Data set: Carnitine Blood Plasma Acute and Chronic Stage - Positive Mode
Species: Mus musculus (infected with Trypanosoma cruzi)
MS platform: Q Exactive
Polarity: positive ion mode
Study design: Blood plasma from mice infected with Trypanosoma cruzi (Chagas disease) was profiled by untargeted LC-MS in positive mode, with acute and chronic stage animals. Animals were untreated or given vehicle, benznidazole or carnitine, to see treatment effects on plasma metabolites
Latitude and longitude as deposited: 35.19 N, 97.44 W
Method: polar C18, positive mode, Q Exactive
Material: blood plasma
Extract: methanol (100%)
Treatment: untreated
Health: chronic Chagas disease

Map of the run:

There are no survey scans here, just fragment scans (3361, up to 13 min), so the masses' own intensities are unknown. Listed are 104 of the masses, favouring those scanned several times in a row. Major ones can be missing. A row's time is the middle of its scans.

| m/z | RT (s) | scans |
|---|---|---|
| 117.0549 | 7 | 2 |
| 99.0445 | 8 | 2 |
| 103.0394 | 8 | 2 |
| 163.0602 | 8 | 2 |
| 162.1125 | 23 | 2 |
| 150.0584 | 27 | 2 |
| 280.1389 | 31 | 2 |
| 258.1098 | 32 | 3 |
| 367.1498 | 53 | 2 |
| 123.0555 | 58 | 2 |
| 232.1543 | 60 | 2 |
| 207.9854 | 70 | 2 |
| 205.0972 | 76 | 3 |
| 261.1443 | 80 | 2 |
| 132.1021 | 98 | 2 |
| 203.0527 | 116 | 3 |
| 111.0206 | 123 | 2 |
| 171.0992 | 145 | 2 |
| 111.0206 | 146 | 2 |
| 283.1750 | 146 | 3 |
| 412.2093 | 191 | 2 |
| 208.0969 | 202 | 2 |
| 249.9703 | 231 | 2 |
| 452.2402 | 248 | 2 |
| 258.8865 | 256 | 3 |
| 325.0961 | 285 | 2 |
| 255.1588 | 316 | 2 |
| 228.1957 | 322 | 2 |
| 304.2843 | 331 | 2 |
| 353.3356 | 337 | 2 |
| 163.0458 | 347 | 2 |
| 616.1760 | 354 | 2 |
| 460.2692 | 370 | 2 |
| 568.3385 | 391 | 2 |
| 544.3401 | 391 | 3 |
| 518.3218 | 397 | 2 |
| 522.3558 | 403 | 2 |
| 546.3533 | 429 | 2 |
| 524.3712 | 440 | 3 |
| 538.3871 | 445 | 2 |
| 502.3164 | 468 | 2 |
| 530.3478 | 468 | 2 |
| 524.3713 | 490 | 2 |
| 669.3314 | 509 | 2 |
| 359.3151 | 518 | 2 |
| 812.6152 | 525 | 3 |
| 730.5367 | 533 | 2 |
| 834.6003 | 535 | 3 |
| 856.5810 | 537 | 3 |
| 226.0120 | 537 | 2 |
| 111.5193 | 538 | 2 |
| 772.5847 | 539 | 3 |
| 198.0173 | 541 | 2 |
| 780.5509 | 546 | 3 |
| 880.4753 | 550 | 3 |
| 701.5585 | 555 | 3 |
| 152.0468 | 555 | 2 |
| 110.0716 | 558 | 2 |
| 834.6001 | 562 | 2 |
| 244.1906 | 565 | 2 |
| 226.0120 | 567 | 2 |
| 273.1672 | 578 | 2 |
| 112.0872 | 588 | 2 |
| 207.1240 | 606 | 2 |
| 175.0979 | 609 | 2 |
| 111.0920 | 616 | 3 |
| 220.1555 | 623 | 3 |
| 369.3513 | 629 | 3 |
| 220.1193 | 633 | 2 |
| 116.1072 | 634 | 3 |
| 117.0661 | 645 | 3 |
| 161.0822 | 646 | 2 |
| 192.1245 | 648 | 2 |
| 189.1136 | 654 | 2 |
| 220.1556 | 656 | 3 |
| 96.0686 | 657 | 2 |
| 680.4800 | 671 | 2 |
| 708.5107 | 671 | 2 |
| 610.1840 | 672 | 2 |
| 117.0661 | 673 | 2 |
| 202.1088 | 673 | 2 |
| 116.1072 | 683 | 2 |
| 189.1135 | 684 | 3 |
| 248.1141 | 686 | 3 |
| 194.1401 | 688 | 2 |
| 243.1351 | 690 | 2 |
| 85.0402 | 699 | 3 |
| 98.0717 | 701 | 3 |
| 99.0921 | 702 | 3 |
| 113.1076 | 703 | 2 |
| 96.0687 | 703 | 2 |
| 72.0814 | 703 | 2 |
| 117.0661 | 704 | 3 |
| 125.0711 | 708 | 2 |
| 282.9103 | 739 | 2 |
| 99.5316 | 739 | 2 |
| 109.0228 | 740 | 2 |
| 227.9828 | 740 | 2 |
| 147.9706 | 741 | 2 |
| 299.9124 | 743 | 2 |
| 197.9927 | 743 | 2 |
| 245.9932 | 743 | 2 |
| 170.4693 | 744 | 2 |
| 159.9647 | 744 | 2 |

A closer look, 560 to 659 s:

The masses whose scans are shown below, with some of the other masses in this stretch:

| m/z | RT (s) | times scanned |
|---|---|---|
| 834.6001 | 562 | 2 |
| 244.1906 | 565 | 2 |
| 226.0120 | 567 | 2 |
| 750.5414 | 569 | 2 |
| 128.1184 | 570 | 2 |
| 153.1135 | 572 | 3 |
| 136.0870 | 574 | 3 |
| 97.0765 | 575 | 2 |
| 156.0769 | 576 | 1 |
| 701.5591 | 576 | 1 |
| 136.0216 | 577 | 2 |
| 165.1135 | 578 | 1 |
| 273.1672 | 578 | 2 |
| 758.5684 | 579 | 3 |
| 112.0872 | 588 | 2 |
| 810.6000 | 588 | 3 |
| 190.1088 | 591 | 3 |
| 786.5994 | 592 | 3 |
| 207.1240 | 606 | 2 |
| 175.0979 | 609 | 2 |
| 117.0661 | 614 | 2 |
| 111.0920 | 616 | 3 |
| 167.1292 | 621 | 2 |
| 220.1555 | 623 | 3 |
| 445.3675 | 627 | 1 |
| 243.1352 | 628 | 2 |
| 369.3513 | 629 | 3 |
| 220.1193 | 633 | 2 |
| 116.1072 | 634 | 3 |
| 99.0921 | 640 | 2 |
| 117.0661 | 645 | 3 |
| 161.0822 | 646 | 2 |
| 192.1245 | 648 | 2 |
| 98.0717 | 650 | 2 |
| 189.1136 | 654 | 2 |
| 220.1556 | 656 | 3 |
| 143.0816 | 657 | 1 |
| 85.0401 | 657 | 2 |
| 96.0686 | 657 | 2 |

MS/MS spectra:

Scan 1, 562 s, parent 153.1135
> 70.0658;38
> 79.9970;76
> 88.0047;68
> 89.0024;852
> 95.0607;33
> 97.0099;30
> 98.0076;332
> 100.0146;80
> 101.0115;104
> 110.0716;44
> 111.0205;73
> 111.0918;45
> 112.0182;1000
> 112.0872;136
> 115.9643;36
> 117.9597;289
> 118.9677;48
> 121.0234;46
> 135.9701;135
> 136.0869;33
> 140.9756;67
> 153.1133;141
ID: Ion formula probably C7H13N4+. Much of the strong signal is not assigned to this ion.

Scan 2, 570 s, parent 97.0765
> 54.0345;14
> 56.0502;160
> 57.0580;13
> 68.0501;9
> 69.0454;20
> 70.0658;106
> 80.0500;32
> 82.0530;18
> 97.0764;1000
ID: The ion is C5H9N2+.
Assigned peaks: 54.0345 C3H4N+ loss of C2H5N; 56.0502 C3H6N+ loss of C2H3N; 68.0501 C4H6N+ loss of CH3N; 69.0454 C3H5N2+ loss of C2H4; 70.0658 C4H8N+ loss of HCN; 80.0500 C5H6N+ loss of NH3; 97.0764 C5H9N2+ (precursor)

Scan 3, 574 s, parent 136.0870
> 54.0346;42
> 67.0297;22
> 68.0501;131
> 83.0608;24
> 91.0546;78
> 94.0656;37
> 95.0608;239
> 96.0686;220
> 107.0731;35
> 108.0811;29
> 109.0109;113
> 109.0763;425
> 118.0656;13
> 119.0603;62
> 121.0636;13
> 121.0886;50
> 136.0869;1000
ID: The ion is C7H10N3+.
Assigned peaks: 54.0346 C3H4N+ loss of C4H6N2; 67.0297 C3H3N2+ loss of C4H7N; 68.0501 C4H6N+ loss of C3H4N2; 83.0608 C4H7N2+ loss of C3H3N; 94.0656 C6H8N+ loss of CH2N2; 95.0608 C5H7N2+ loss of C2H3N; 109.0763 C6H9N2+ loss of HCN; 119.0603 C7H7N2+ loss of NH3; 136.0869 C7H10N3+ (precursor)

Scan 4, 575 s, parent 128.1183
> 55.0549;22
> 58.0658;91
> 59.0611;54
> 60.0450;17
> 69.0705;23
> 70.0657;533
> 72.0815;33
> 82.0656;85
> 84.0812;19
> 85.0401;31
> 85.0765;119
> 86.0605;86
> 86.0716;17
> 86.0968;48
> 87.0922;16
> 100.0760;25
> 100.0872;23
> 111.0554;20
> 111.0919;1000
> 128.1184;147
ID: Likely formula C6H13N3 ([M+H]+, ion C6H14N3+).
Assigned peaks: 58.0658 C3H8N+ loss of C3H6N2; 59.0611 C2H7N2+ loss of C4H7N; 70.0657 C4H8N+ loss of C2H6N2; 82.0656 C5H8N+ loss of CH6N2; 85.0765 C4H9N2+ loss of C2H5N; 86.0968 C5H12N+ loss of CH2N2; 111.0919 C6H11N2+ loss of NH3; 128.1184 C6H14N3+ (precursor)
Candidates for C6H13N3 [M+H]+, with the chance of each: 2-(2-methyl-4,5-dihydroimidazol-1-yl)ethanamine, CC1=NCCN1CCN, p=0.23; (2-methyl-1,4,5,6-tetrahydropyrimidin-6-yl)methanamine, CC1=NCCC(CN)N1, p=0.06; 2,6-dimethyl-1,4,5,6-tetrahydropyrimidin-4-amine, CC1=NC(N)CC(C)N1, p=0.04; none of these, p=0.67

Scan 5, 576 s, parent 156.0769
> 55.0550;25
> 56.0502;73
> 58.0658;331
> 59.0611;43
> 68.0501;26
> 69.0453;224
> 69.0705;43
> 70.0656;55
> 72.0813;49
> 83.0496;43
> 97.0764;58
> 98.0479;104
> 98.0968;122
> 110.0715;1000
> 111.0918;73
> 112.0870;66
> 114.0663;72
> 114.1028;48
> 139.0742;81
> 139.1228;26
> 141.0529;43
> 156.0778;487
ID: Likely formula C6H9N3O2 ([M+H]+, ion C6H10N3O2+).
Assigned peaks: 56.0502 C3H6N+ loss of C3H4N2O2; 58.0658 C3H8N+ loss of C3H2N2O2; 59.0611 C2H7N2+ loss of C4H3NO2; 69.0453 C3H5N2+ loss of C3H5NO2; 69.0705 C5H9+ loss of CHN3O2; 70.0656 C4H8N+ loss of C2H2N2O2; 72.0813 C4H10N+ loss of C2N2O2; 83.0496 C5H7O+ loss of CH3N3O; 97.0764 C5H9N2+ loss of CHNO2; 110.0715 C5H8N3+ loss of CH2O2; 112.0870 C5H10N3+ loss of CO2; 114.0663 C4H8N3O+ loss of C2H2O; 156.0778 C6H10N3O2+ (precursor)
Candidates for C6H9N3O2 [M+H]+, with the chance of each: histidine, NC(Cc1c[nH]cn1)C(=O)O, p=0.47; none of these, p=0.53

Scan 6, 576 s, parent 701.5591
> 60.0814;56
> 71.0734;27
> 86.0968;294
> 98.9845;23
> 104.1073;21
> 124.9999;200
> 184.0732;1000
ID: SM 34:2;O2, C39H77N2O6P, [M+H]+; sphingomyelin by its class-specific fragments.
Assigned peaks: 60.0814 C3H10N+; 86.0968 C5H12N+; 124.9999 C2H6O4P+; 184.0732 C5H15NO4P+

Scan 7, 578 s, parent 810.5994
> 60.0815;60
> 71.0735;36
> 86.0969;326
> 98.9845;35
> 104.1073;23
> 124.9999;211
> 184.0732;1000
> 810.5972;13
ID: [M+H]+ of PC 38:4, C46H84NO8P (rule-based lipid annotation).
Assigned peaks: 60.0815 C3H10N+; 86.0969 C5H12N+; 124.9999 C2H6O4P+; 184.0732 C5H15NO4P+; 810.5972 C46H85NO8P+ (precursor)

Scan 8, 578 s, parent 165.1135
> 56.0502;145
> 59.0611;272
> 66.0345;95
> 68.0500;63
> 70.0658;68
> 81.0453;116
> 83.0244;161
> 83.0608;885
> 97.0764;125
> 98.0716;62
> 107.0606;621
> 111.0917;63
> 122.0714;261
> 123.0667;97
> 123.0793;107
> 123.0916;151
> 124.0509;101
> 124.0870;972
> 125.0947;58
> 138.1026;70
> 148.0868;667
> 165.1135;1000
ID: The ion is C8H13N4+.
Assigned peaks: 56.0502 C3H6N+ loss of C5H7N3; 59.0611 C2H7N2+ loss of C6H6N2; 66.0345 C4H4N+ loss of C4H9N3; 68.0500 C4H6N+ loss of C4H7N3; 70.0658 C4H8N+ loss of C4H5N3; 81.0453 C4H5N2+ loss of C4H8N2; 83.0608 C4H7N2+ loss of C4H6N2; 97.0764 C5H9N2+ loss of C3H4N2; 98.0716 C4H8N3+ loss of C4H5N; 107.0606 C6H7N2+ loss of C2H6N2; 111.0917 C6H11N2+ loss of C2H2N2; 122.0714 C6H8N3+ loss of C2H5N; 123.0667 C5H7N4+ loss of C3H6; 123.0793 C6H9N3+•; 123.0916 C7H11N2+ loss of CH2N2; 124.0870 C6H10N3+ loss of C2H3N; 138.1026 C7H12N3+ loss of HCN; 148.0868 C8H10N3+ loss of NH3; 165.1135 C8H13N4+ (precursor)

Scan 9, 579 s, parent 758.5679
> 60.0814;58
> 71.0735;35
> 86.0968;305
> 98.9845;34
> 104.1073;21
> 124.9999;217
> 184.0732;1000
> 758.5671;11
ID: phosphatidylcholine; PC 34:2; C42H80NO8P; [M+H]+.
Assigned peaks: 60.0814 C3H10N+; 86.0968 C5H12N+; 124.9999 C2H6O4P+; 184.0732 C5H15NO4P+; 758.5671 C42H81NO8P+ (precursor)

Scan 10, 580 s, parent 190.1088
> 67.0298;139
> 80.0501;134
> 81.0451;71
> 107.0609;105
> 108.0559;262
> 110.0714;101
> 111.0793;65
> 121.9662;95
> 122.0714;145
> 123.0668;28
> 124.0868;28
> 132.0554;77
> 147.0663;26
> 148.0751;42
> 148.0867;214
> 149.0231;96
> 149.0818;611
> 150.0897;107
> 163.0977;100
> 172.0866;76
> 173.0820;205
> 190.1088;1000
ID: The ion is C9H12N5+.
Assigned peaks: 67.0298 C3H3N2+ loss of C6H9N3; 80.0501 C5H6N+ loss of C4H6N4; 81.0451 C4H5N2+ loss of C5H7N3; 107.0609 C6H7N2+ loss of C3H5N3; 108.0559 C5H6N3+ loss of C4H6N2; 110.0714 C5H8N3+ loss of C4H4N2; 122.0714 C6H8N3+ loss of C3H4N2; 123.0668 C5H7N4+ loss of C4H5N; 124.0868 C6H10N3+ loss of C3H2N2; 132.0554 C7H6N3+ loss of C2H6N2; 147.0663 C7H7N4+ loss of C2H5N; 148.0867 C8H10N3+ loss of CH2N2; 149.0818 C7H9N4+ loss of C2H3N; 150.0897 C7H10N4+•; 163.0977 C8H11N4+ loss of HCN; 173.0820 C9H9N4+ loss of NH3; 190.1088 C9H12N5+ (precursor)

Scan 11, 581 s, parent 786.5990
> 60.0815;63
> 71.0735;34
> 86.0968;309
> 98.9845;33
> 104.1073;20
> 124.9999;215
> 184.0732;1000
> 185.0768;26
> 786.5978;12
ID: phosphatidylcholine; PC 36:2; C44H84NO8P; [M+H]+.
Assigned peaks: 60.0815 C3H10N+; 86.0968 C5H12N+; 124.9999 C2H6O4P+; 184.0732 C5H15NO4P+; 786.5978 C44H85NO8P+ (precursor)

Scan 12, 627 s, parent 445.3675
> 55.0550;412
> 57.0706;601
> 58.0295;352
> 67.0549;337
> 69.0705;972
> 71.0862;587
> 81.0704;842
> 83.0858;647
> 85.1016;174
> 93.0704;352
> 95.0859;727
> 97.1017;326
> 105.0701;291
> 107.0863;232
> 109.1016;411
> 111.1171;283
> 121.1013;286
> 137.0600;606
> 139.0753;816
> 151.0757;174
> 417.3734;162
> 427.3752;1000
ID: The ion is C29H49O3+.
Assigned peaks: 55.0550 C4H7+; 57.0706 C4H9+; 67.0549 C5H7+; 69.0705 C5H9+; 71.0862 C5H11+; 81.0704 C6H9+; 83.0858 C6H11+; 85.1016 C6H13+; 93.0704 C7H9+; 95.0859 C7H11+; 97.1017 C7H13+; 105.0701 C8H9+; 107.0863 C8H11+; 109.1016 C8H13+; 111.1171 C8H15+; 121.1013 C9H13+; 137.0600 C8H9O2+; 139.0753 C8H11O2+; 151.0757 C9H11O2+; 417.3734 C28H49O2+ loss of CO
Candidates for C29H48O3 [M+H]+, with the chance of each: CC(=CC(=O)c1c(C)c(O)c(C)c(C)c1O)CCCC(C)CCCC(C)CCCC(C)C, p=0.06; CC(=CCC1=C(C)C(=O)C2(C)OC2(C)C1=O)CCCC(C)CCCC(C)CCCC(C)C, p=0.03; Cc1c(C)c2c(c(C=O)c1O)CCC(C)(CCCC(C)CCCC(C)CCCC(C)C)O2, p=0.03; Cc1cc2c(c(C)c1O)C(=O)CC(C)(CCCC(C)CCCC(C)CCCCC(C)C)O2 (in silico), p=0.03; none of these, p=0.85

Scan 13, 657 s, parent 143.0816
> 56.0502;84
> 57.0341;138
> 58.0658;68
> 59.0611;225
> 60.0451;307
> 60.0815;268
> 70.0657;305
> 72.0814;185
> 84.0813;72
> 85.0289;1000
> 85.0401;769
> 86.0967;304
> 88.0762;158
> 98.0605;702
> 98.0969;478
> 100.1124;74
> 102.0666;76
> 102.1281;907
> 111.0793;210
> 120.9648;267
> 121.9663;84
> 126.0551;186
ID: The ion is C6H11N2O2+.
Assigned peaks: 56.0502 C3H6N+ loss of C3H5NO2; 57.0341 C3H5O+ loss of C3H6N2O; 58.0658 C3H8N+ loss of C3H3NO2; 59.0611 C2H7N2+ loss of C4H4O2; 60.0451 C2H6NO+ loss of C4H5NO; 60.0815 C3H10N+ loss of C3HNO2; 70.0657 C4H8N+ loss of C2H3NO2; 72.0814 C4H10N+ loss of C2HNO2; 84.0813 C5H10N+ loss of CHNO2; 85.0289 C4H5O2+ loss of C2H6N2; 85.0401 C3H5N2O+ loss of C3H6O; 88.0762 C4H10NO+ loss of C2HNO; 98.0605 C5H8NO+ loss of CH3NO; 126.0551 C6H8NO2+ loss of NH3

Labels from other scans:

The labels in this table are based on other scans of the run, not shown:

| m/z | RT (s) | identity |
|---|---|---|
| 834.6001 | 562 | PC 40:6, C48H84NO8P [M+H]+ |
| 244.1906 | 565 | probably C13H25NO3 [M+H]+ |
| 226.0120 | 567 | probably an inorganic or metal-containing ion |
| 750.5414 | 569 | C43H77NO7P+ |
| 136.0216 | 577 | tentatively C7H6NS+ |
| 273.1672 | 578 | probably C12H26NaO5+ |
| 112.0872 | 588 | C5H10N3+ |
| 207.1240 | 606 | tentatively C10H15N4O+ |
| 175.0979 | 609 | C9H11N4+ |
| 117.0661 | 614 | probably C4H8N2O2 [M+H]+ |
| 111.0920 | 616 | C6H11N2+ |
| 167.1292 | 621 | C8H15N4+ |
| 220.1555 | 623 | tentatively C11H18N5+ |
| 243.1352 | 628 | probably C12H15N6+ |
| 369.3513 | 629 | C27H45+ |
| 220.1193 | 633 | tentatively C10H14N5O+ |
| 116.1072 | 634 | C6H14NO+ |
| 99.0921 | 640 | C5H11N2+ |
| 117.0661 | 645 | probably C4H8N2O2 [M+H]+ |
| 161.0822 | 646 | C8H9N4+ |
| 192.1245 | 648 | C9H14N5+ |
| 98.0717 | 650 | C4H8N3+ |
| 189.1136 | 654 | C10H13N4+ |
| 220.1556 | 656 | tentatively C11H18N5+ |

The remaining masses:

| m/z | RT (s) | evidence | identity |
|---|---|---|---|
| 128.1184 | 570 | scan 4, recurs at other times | probably C6H13N3 [M+H]+ (perhaps background, or a peak's tail) |
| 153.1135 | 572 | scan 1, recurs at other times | tentatively C7H13N4+ (the spectrum may be mixed) (perhaps background, or a peak's tail) |
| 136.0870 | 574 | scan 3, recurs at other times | C7H10N3+ (perhaps background, or a peak's tail) |
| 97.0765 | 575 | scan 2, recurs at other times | C5H9N2+ (perhaps background, or a peak's tail) |
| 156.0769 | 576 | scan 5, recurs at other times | probably C6H9N3O2 [M+H]+ (perhaps background, or a peak's tail) |
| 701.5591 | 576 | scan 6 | SM 34:2;O2, C39H77N2O6P [M+H]+ |
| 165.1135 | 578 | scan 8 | C8H13N4+ |
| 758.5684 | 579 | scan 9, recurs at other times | PC 34:2, C42H80NO8P [M+H]+ (perhaps background, or a peak's tail) |
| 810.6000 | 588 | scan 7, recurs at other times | PC 38:4, C46H84NO8P [M+H]+ (perhaps background, or a peak's tail) |
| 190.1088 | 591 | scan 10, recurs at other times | C9H12N5+ (perhaps background, or a peak's tail) |
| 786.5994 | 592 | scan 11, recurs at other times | PC 36:2, C44H84NO8P [M+H]+ (perhaps background, or a peak's tail) |
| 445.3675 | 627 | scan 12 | C29H49O3+ |
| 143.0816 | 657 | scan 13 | C6H11N2O2+ |
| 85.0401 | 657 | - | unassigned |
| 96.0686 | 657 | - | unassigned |